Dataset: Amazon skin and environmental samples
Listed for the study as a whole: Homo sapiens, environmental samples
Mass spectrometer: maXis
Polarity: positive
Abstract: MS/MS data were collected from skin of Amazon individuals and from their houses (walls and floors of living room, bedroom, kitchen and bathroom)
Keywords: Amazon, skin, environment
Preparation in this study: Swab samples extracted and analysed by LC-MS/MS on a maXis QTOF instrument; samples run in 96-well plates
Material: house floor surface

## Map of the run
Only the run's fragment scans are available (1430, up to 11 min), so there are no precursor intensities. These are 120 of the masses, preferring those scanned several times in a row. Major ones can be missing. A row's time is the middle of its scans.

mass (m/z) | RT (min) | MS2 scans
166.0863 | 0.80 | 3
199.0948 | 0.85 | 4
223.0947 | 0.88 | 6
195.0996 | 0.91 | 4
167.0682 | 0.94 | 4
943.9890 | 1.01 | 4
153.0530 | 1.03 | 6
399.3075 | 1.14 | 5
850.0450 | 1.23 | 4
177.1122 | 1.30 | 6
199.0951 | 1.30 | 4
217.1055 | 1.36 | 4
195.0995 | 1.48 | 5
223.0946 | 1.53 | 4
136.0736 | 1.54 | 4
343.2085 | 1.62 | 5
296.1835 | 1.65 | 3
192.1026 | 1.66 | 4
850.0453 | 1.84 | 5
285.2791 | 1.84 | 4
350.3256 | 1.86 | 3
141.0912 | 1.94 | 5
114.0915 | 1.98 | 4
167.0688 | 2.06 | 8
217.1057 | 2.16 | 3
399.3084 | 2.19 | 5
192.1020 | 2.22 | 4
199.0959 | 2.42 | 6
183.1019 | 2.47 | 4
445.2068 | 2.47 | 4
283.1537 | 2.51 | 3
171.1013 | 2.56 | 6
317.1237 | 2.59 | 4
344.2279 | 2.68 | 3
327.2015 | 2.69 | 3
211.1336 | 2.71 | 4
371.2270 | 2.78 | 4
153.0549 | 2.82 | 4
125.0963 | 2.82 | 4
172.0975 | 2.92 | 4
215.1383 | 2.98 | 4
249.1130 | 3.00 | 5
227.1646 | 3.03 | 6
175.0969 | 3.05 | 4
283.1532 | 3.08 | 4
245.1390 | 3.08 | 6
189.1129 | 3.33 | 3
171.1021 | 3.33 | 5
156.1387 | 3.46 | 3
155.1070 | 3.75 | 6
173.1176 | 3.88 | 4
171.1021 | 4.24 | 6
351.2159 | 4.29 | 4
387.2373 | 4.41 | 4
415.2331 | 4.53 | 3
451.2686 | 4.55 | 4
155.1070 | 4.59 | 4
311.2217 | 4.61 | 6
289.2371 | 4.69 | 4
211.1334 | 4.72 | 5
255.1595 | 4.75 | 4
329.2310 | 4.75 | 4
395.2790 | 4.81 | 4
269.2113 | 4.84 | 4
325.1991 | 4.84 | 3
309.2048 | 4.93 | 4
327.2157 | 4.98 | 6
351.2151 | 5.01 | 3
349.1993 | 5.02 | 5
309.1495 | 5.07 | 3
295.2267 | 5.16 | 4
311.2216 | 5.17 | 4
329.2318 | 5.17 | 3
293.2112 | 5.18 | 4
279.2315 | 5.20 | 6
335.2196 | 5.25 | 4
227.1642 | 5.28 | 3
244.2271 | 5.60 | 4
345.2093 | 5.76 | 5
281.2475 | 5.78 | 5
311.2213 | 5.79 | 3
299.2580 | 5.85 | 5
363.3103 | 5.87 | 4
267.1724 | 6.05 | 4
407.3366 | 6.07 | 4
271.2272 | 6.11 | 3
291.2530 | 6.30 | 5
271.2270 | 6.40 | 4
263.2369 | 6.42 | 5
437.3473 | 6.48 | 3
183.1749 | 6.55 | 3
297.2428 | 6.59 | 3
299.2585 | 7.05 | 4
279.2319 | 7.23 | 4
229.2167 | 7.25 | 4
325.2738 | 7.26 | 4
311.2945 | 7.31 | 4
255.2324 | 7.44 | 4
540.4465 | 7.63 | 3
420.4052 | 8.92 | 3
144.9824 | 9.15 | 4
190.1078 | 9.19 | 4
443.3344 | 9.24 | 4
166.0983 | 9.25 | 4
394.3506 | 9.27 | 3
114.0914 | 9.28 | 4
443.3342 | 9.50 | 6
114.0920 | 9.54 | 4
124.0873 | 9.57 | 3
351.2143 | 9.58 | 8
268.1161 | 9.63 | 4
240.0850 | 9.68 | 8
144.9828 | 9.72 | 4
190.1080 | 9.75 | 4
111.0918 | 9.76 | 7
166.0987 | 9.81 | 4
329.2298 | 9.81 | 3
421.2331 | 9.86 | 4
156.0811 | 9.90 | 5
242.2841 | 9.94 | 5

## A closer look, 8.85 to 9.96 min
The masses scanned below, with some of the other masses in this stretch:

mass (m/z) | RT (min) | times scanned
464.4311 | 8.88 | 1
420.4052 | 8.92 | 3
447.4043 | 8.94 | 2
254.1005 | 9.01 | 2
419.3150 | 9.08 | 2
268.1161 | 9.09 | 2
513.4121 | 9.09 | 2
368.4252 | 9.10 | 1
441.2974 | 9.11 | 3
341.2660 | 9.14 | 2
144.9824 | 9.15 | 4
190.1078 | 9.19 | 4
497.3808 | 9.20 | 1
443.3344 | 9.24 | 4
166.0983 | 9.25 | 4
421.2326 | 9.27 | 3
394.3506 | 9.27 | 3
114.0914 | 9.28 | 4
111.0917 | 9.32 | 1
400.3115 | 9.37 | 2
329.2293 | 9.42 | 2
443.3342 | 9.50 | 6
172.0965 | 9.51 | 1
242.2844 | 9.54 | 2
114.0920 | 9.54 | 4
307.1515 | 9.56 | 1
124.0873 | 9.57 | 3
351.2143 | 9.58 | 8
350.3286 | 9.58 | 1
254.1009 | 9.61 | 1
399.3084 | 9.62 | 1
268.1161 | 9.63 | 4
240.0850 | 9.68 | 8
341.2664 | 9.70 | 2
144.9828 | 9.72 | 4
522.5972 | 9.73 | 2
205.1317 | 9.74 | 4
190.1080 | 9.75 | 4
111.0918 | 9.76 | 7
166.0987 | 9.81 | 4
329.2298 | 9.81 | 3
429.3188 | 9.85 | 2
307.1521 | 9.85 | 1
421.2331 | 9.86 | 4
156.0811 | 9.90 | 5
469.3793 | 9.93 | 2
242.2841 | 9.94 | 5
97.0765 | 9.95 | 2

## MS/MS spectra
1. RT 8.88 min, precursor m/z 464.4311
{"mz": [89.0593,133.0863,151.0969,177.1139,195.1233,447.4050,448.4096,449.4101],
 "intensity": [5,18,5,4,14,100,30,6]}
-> [M+NH4]+ of C26H54O5; a weak lead is 2-[2-[2-(2-octadecoxyethoxy)ethoxy]ethoxy]ethanol, CCCCCCCCCCCCCCCCCCOCCOCCOCCOCCO or something close to it. Class: Organooxygen compounds.
Assigned peaks:
  151.0969 = C6H15O4+
  195.1233 = C8H19O5+
  447.4050 = C26H55O5+ loss of NH3

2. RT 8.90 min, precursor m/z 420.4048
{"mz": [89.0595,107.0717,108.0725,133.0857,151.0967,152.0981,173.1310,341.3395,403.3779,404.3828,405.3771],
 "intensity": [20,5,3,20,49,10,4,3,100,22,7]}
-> C24H54NO4+; most likely C24H50O4 as [M+NH4]+. No structure assigned.
Assigned peaks:
  151.0967 = C6H15O4+
  403.3779 = C24H51O4+ loss of NH3
Chance of each structure for C24H50O4 [M+NH4]+:
  0.50 2-[2-(2-octadecoxyethoxy)ethoxy]ethanol, CCCCCCCCCCCCCCCCCCOCCOCCOCCO
  0.03 CC(C)CCCCCCCCCCCCCCCOCCOCCOCCO (in silico)
  0.47 something else

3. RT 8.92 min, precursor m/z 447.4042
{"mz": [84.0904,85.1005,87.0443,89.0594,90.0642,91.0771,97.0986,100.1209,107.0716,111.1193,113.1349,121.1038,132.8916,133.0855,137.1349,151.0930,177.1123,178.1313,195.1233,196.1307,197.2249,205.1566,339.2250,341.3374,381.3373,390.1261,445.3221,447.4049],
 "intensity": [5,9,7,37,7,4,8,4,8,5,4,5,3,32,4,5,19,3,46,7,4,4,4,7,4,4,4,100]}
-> Appears at about the same time as scan 1, and the two masses fit one molecule, C26H54O5, as [M+NH4]+ there and [M+H]+ here. So this ion is probably C26H55O5+.
Assigned peaks:
  85.1005 = C6H13+
  87.0443 = C4H7O2+
  195.1233 = C8H19O5+
  381.3373 = C24H45O3+
  447.4049 = C26H55O5+ precursor
Chance of each structure for C26H54O5 [M+H]+:
  0.49 2-[2-[2-(2-octadecoxyethoxy)ethoxy]ethoxy]ethanol, CCCCCCCCCCCCCCCCCCOCCOCCOCCOCCO
  0.51 something else

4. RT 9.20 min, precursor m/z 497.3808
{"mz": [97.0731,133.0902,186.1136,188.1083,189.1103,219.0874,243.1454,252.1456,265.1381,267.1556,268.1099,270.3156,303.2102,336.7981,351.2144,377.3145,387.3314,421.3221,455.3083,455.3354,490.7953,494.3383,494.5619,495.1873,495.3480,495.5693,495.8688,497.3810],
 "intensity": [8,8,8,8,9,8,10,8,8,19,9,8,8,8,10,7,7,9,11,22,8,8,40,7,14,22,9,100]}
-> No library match. Formula: undetermined. Mass differences fit C3H6 to 455.3354.

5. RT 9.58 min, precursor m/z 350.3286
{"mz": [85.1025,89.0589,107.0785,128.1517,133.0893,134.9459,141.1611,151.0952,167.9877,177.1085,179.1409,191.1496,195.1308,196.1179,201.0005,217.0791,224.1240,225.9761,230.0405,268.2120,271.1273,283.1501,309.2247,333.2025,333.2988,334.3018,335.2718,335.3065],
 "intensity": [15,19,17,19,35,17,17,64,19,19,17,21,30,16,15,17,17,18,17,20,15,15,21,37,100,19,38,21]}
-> Ion formula probably C19H44NO4+. This scan alone may not settle the call.

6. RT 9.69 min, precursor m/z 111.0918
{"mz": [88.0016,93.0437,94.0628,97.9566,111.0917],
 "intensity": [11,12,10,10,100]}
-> Composition C6H11N2+; not identified further.

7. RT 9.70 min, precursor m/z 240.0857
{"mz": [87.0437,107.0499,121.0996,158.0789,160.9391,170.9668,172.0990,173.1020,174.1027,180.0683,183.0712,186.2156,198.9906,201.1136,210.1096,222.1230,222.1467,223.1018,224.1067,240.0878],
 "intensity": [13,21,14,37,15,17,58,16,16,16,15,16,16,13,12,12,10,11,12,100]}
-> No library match. Formula: undetermined. Fragments with one fitting formula: 107.0499 C7H7O+, 87.0437 C4H7O2+.

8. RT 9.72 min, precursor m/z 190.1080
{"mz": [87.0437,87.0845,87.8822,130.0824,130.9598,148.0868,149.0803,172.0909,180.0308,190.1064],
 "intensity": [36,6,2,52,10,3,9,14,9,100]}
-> Composition C8H16NO4+; not identified further.

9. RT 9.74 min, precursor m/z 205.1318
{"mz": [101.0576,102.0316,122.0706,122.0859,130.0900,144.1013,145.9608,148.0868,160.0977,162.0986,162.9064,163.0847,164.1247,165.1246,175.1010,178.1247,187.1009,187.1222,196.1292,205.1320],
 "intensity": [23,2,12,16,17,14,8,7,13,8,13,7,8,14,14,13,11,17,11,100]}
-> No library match. Formula: undetermined. Mass differences fit C3H6 to 163.0847. Fragments with one fitting formula: 160.0977 C7H14NO3+.

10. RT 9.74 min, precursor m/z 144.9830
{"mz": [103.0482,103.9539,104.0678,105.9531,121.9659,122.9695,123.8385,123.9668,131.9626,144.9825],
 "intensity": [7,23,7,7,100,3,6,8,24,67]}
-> Reads as iron adduct ion (FeC3H7NO2+). This scan alone may not settle the call.

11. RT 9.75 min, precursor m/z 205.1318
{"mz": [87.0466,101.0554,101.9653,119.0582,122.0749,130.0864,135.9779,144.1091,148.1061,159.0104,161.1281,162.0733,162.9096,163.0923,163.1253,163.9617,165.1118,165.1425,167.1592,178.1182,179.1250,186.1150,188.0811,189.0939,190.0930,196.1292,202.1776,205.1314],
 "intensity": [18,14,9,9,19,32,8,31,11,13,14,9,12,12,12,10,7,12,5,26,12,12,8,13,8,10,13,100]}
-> Ion formula probably C10H18N2NaO+. This spectrum alone may not be enough to confirm it. Some main peaks are unassigned, so the spectrum may be mixed.

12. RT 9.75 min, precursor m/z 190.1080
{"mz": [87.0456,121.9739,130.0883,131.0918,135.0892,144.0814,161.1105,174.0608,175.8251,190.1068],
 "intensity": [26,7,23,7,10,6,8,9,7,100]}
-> Ion formula probably C8H16NO4+.

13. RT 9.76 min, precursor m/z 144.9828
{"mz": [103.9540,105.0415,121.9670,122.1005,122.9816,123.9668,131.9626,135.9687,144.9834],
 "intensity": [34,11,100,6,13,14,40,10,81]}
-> Likely inorganic or metal-containing ion.

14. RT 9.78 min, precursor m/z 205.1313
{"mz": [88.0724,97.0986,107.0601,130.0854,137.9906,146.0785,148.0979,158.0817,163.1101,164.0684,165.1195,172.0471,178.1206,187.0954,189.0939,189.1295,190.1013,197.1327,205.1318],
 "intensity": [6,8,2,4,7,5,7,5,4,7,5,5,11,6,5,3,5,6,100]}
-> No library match. Formula: undetermined. Mass differences fit HCN to 178.1206. Fragments with one fitting formula: 158.0817 C7H12NO3+, 148.0979 C6H14NO3+, 107.0601 C6H7N2+.

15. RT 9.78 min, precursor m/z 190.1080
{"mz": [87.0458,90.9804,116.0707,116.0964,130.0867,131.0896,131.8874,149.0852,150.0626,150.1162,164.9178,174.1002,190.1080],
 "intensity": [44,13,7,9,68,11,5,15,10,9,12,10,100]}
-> Composition C8H16NO4+; not identified further.

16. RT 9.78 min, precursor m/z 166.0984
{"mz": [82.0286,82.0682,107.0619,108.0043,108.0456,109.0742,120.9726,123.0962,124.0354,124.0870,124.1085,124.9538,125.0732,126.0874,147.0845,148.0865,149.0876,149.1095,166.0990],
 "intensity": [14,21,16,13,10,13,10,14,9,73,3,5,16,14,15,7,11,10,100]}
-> Composition C8H12N3O+; not identified further. This scan alone may not settle the call.

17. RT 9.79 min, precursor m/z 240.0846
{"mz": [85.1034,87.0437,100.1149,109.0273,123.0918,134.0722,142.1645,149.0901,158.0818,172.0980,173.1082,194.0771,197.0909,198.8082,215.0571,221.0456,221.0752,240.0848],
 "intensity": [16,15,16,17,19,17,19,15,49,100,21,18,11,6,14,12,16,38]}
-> Ion formula probably C9H15NNaO5+. This ion alone may not settle the call.

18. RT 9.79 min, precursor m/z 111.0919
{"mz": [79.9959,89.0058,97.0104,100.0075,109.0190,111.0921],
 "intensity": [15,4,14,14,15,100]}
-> Ion formula probably C6H11N2+.

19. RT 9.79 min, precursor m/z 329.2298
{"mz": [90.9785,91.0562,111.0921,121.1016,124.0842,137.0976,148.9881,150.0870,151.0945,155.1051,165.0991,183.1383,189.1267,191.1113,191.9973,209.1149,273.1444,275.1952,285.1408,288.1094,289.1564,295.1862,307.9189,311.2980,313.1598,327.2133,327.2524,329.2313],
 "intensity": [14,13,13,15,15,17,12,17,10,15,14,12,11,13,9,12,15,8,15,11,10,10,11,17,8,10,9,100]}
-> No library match. Formula: undetermined. Fragments with one fitting formula: 121.1016 C9H13+, 111.0921 C6H11N2+.

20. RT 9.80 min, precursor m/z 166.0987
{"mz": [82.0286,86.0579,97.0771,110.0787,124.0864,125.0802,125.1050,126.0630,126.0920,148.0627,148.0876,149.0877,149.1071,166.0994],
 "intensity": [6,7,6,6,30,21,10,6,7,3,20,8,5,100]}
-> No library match. Formula: undetermined. Mass differences fit H2O to 148.0876. Fragments with one fitting formula: 124.0864 C6H10N3+, 97.0771 C5H9N2+, 82.0286 C4H4NO+.

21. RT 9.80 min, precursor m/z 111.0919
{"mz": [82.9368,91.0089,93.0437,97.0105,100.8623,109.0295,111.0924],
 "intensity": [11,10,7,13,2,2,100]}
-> Ion formula probably C6H11N2+.

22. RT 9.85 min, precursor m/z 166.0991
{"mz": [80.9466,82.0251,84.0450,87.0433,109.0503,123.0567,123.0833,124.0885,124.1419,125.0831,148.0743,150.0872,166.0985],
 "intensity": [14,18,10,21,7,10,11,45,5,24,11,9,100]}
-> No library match. Formula: undetermined. Mass differences fit C2H2O to 124.0885. Fragments with one fitting formula: 87.0433 C4H7O2+, 84.0450 C4H6NO+. Commonly read as 84.0450 (glutamate or glutamine fragment), though other structures fit.

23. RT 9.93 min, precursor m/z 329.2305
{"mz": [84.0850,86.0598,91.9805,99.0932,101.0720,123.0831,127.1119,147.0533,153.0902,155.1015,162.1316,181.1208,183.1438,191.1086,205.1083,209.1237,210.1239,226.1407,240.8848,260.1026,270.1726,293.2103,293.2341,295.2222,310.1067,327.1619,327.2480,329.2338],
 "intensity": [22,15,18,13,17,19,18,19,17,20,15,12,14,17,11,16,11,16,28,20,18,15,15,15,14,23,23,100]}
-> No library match. Formula: undetermined. Mass differences fit 2 H2O to 293.2103. Fragments with one fitting formula: 101.0720 C4H9N2O+, 86.0598 C4H8NO+.

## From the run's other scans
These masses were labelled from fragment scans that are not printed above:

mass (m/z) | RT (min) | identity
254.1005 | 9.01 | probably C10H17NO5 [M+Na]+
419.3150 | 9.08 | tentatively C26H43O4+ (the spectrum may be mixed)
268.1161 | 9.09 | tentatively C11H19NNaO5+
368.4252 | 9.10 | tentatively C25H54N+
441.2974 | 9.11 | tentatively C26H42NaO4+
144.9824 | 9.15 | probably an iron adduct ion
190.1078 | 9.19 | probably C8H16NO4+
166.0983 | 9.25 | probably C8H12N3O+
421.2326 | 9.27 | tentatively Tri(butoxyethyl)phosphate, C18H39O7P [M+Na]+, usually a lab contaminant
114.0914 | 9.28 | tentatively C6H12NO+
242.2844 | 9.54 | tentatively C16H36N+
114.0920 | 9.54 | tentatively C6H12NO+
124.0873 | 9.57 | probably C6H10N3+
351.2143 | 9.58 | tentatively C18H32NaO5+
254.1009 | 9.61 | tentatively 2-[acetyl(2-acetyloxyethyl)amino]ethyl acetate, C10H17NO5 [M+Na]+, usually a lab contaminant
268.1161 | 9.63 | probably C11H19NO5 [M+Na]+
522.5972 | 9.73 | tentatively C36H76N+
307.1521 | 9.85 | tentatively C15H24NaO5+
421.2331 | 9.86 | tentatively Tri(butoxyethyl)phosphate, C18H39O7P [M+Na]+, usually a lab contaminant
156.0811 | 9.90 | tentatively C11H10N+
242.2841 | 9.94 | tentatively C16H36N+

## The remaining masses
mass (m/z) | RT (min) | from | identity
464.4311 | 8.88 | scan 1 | tentatively 2-[2-[2-(2-octadecoxyethoxy)ethoxy]ethoxy]ethanol or an isomer, C26H54O5 [M+NH4]+, usually a lab contaminant
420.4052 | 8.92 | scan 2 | probably C24H50O4 [M+NH4]+
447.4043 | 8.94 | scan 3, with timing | probably [M+H]+ of the molecule that gives 464.4311 (C26H54O5), usually a lab contaminant
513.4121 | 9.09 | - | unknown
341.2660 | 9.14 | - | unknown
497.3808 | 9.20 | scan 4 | unknown
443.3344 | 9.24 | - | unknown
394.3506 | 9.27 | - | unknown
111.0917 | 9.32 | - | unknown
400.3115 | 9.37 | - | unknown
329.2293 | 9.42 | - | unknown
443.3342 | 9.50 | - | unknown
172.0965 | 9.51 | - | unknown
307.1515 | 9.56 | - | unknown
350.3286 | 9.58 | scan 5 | tentatively C19H44NO4+
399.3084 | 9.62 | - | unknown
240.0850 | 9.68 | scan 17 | tentatively C9H15NNaO5+
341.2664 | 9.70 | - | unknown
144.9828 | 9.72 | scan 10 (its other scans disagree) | probably an iron adduct ion
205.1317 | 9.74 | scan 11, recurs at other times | tentatively C10H18N2NaO+ (the spectrum may be mixed) (perhaps background, or a peak's tail)
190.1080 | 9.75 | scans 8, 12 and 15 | probably C8H16NO4+
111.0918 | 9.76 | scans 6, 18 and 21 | probably C6H11N2+
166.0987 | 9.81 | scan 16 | probably C8H12N3O+
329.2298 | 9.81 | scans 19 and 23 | unknown
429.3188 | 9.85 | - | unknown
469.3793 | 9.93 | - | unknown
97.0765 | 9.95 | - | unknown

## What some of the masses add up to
- At 8.88 min, 2 masses probably come from one molecule, tentatively 2-[2-[2-(2-octadecoxyethoxy)ethoxy]ethoxy]ethanol or an isomer (C26H54O5), usually a lab contaminant: 464.4311 [M+NH4]+ and 447.4043 [M+H]+.